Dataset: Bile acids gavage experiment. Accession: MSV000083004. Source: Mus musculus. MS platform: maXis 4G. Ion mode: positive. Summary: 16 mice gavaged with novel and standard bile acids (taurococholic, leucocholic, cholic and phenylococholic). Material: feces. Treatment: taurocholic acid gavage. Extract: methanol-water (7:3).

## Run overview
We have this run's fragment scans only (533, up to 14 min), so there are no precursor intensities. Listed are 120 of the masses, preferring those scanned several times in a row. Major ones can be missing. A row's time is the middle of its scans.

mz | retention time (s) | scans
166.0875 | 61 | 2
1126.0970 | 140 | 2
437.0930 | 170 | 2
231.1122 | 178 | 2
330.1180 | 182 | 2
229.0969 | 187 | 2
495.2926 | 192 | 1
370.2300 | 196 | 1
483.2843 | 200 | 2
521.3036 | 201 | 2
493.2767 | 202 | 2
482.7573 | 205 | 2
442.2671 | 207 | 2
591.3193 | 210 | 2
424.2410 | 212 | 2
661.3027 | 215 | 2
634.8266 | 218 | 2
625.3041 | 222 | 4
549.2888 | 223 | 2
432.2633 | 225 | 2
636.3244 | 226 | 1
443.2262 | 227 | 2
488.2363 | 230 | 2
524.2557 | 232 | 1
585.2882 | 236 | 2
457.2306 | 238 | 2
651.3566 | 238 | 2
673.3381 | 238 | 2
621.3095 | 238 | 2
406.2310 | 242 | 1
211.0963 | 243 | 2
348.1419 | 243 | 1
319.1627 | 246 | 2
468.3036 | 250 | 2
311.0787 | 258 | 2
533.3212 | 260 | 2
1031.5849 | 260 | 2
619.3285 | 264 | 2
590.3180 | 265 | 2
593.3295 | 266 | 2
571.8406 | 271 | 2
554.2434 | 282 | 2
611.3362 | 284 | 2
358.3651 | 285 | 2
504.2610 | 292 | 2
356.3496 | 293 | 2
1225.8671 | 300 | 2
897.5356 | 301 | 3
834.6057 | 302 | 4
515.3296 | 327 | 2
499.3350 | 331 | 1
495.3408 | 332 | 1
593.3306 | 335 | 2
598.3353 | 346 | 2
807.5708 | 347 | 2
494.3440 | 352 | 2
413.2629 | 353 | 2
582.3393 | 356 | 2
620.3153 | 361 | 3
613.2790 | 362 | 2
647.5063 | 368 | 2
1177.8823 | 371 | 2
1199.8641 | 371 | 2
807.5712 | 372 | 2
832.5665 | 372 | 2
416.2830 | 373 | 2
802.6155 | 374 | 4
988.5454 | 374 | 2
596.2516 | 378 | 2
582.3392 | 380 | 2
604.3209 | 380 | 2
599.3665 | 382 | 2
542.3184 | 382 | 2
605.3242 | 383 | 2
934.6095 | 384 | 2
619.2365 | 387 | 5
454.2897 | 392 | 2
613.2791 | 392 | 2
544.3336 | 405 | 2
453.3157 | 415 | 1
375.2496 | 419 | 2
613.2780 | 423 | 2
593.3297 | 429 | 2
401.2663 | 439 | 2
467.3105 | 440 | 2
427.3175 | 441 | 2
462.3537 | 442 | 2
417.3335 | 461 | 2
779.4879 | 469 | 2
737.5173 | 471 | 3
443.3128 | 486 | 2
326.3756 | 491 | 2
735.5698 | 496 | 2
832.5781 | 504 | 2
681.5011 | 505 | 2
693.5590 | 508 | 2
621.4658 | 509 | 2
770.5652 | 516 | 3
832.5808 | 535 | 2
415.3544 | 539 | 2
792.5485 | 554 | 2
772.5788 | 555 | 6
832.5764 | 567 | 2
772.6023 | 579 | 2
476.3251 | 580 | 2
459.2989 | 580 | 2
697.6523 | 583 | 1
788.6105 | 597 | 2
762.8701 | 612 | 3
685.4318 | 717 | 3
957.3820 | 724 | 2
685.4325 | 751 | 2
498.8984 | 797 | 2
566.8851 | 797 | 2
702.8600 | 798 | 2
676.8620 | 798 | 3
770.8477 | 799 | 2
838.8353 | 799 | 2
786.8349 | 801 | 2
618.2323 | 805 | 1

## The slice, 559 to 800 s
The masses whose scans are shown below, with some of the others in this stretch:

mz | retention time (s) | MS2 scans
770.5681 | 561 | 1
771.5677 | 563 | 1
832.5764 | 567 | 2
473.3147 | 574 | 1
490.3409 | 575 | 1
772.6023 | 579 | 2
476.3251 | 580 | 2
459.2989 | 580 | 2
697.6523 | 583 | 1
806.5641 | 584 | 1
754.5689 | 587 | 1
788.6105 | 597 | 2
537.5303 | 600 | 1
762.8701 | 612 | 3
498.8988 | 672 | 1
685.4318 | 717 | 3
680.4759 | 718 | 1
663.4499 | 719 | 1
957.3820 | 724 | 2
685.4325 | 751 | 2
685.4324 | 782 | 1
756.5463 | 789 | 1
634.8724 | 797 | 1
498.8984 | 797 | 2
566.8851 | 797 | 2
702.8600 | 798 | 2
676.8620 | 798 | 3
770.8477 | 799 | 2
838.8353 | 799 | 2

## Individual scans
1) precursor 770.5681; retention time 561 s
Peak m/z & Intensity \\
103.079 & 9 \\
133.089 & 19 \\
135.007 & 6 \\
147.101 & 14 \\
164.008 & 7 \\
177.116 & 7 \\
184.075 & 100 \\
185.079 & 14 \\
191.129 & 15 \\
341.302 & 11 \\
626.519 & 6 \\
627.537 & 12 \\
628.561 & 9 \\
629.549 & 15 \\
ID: Tentative composition C43H81NO8P+. Estimated probability 0.74. Likely class: Glycerophospholipids.
Annotated peaks: 133.089: C9H11N+•; 147.101: C7H15O3+; 191.129: C9H19O4+; 627.537: C41H71O4+; 629.549: C41H73O4+

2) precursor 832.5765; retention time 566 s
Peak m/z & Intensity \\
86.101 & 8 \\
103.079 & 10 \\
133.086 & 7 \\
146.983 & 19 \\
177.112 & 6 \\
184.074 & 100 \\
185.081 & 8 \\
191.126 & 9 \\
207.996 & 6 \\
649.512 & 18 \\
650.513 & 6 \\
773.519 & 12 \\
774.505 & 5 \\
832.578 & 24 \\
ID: Probably PC 40:7, C48H82NO8P, as [M+H]+. Estimated probability 0.83.
Annotated peaks: 146.983: C4H4O4P+; 184.074: C5H15NO4P+; 185.081: C9H13O4+; 774.505: C44H73NO8P+ (loss of C4H10); 832.578: C48H83NO8P+ (precursor)

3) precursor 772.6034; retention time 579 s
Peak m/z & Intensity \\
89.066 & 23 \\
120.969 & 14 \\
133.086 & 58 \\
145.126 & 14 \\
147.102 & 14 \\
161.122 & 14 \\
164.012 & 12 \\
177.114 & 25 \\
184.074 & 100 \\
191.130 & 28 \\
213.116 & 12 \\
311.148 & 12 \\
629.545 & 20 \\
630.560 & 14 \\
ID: By mass alone: 147.102 C7H15O3+. No confident formula. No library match.

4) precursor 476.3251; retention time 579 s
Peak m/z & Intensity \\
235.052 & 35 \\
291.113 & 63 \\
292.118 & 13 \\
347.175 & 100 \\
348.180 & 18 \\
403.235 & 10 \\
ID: Ion C30H42N3O2+, likely [M+H]+ of C30H41N3O2; structure open. This scan alone may not settle the call. Estimated probability 0.73.
Candidates for C30H38N2O2 [M+NH4]+, with the chance of each: Elacestrant, CCNCCc1ccc(CN(CC)c2cc(OC)ccc2C2CCc3cc(O)ccc3C2)cc1 (13%); other (87%)
Annotated peaks: 291.113: C18H15N2O2+; 347.175: C22H23N2O2+

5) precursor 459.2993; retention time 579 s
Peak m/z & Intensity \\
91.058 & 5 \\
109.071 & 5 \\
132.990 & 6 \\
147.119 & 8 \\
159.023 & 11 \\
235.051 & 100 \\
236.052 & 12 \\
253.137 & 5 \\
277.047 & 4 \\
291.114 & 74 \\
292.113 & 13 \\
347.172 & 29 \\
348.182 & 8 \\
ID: Tentative composition C30H39N2O2+. This ion alone may not settle the call. Estimated probability 0.70.
Annotated peaks: 291.114: C18H15N2O2+

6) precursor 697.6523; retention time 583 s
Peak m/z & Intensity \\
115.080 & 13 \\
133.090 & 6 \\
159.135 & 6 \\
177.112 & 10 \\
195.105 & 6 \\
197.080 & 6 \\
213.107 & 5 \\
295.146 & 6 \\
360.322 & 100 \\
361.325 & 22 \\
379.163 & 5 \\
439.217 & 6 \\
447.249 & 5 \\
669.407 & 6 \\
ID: Ion formula C44H86N2NaO2+; adduct and structure open. This ion alone may not settle the call. Estimated probability 0.93.
Annotated peaks: 360.322: C22H43NNaO+

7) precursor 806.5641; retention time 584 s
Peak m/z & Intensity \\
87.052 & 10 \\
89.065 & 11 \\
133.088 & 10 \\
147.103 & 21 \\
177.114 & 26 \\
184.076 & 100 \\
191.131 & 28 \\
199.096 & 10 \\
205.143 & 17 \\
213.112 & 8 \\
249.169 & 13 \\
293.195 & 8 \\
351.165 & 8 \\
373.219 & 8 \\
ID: Ion C46H81NO8P+, likely [M+H]+ of C46H80NO8P; structure open. Estimated probability 0.74. Likely class: Glycerophospholipids.
Annotated peaks: 147.103: C7H15O3+; 184.076: C12H10NO+; 191.131: C12H17NO+•; 199.096: C10H15O4+; 205.143: C10H21O4+; 213.112: C11H17O4+; 249.169: C12H25O5+; 373.219: C26H29O2+

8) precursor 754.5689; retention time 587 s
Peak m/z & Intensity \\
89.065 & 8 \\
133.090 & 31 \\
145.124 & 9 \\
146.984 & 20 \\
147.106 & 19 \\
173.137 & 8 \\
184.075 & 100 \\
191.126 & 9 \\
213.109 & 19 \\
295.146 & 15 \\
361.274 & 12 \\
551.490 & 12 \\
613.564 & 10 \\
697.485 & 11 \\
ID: Ion C43H81NO7P+, likely [M+H]+ of C43H80NO7P; structure open. Estimated probability 0.74. Likely class: Glycerophospholipids.
Annotated peaks: 133.090: C9H11N+•; 146.984: C4H4O4P+; 147.106: C10H13N+•; 295.146: C16H24O3P+; 361.274: C23H37O3+

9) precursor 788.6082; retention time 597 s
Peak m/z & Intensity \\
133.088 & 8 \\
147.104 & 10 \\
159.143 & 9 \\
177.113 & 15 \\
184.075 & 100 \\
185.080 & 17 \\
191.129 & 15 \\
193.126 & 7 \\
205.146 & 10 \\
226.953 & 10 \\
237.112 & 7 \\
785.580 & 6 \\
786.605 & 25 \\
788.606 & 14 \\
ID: PC 36:1, C44H86NO8P, [M+H]+; phosphatidylcholine by its class-specific fragments. Only the total of carbons and double bonds is known.
Annotated peaks: 191.129: C9H19O4+; 237.112: C13H17O4+

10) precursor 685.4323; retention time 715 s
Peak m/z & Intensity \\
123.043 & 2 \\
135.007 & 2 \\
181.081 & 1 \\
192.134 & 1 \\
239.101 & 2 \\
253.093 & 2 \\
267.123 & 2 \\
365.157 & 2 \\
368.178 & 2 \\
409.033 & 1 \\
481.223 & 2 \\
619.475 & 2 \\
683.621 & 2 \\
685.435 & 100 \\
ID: Tentative composition C42H63NaO4P+. This ion alone may not settle the call.

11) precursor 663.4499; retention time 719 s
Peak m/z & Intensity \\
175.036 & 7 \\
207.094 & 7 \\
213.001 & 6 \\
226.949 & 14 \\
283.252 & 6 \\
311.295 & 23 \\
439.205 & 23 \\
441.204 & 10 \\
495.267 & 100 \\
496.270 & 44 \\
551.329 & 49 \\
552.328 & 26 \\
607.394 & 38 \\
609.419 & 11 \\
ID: [M+H]+ of C42H63O4P, probably Tris(2,4-di-tert-butylphenyl)phosphate, CC(C)(C)c1ccc(OP(=O)(Oc2ccc(C(C)(C)C)cc2C(C)(C)C)Oc2ccc(C(C)(C)C)cc2C(C)(C)C)c(C(C)(C)C)c1. Estimated probability 0.80. Likely class: Organic phosphoric acids and derivatives.
Candidates for C42H63O4P [M+H]+, with the chance of each: Tris(2,4-di-tert-butylphenyl)phosphate, CC(C)(C)c1ccc(OP(=O)(Oc2ccc(C(C)(C)C)cc2C(C)(C)C)Oc2ccc(C(C)(C)C)cc2C(C)(C)C)c(C(C)(C)C)c1 (80%); other (20%)
Annotated peaks: 439.205: C26H32O4P+; 495.267: C30H40O4P+; 551.329: C34H48O4P+; 607.394: C38H56O4P+ (loss of C4H8)

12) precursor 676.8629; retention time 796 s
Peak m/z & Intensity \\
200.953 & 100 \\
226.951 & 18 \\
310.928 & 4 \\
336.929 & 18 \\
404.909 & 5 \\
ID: Reads as inorganic or metal-containing ion. Estimated probability 0.80.

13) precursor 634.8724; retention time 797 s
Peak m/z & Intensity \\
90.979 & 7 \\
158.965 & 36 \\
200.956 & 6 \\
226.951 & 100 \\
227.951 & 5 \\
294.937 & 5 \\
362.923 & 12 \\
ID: Reads as salt cluster ion. Estimated probability 0.80.

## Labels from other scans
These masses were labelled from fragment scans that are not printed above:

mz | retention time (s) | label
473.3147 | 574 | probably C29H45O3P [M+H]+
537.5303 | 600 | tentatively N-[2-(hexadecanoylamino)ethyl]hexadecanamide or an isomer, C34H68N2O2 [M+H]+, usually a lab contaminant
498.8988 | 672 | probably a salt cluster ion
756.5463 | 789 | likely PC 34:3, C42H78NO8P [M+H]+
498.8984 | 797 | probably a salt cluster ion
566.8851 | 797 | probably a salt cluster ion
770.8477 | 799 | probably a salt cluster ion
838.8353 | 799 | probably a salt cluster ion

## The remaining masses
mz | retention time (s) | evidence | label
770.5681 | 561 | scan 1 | tentatively C43H81NO8P+
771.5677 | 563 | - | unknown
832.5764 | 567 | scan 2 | likely PC 40:7, C48H82NO8P [M+H]+
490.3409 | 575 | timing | probably [M+NH4]+ of the molecule that gives 473.3147 (C29H45O3P)
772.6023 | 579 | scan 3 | unknown
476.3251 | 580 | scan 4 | probably C30H41N3O2 [M+H]+
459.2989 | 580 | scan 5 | tentatively C30H39N2O2+
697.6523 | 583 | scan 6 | probably C44H86N2NaO2+
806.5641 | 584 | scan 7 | probably C46H80NO8P [M+H]+
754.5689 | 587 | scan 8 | probably C43H80NO7P [M+H]+
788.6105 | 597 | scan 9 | PC 36:1, C44H86NO8P [M+H]+
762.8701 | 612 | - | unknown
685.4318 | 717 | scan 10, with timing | probably [M+Na]+ of the molecule that gives 663.4499 (likely Tris(2,4-di-tert-butylphenyl)phosphate), usually a lab contaminant
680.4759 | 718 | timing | probably [M+NH4]+ of the molecule that gives 663.4499 (likely Tris(2,4-di-tert-butylphenyl)phosphate), usually a lab contaminant
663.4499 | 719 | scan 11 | likely Tris(2,4-di-tert-butylphenyl)phosphate, C42H63O4P [M+H]+, usually a lab contaminant
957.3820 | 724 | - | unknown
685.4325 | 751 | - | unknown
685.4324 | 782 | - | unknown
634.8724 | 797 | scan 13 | probably a salt cluster ion
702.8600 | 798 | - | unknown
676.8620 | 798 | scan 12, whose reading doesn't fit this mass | unknown

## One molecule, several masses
- At 574 s, 2 masses probably come from one molecule, C29H45O3P: 473.3147 [M+H]+ and 490.3409 [M+NH4]+.
- At 719 s, 3 masses probably come from one molecule, likely Tris(2,4-di-tert-butylphenyl)phosphate (C42H63O4P), usually a lab contaminant: 663.4499 [M+H]+, 685.4318 [M+Na]+ and 680.4759 [M+NH4]+.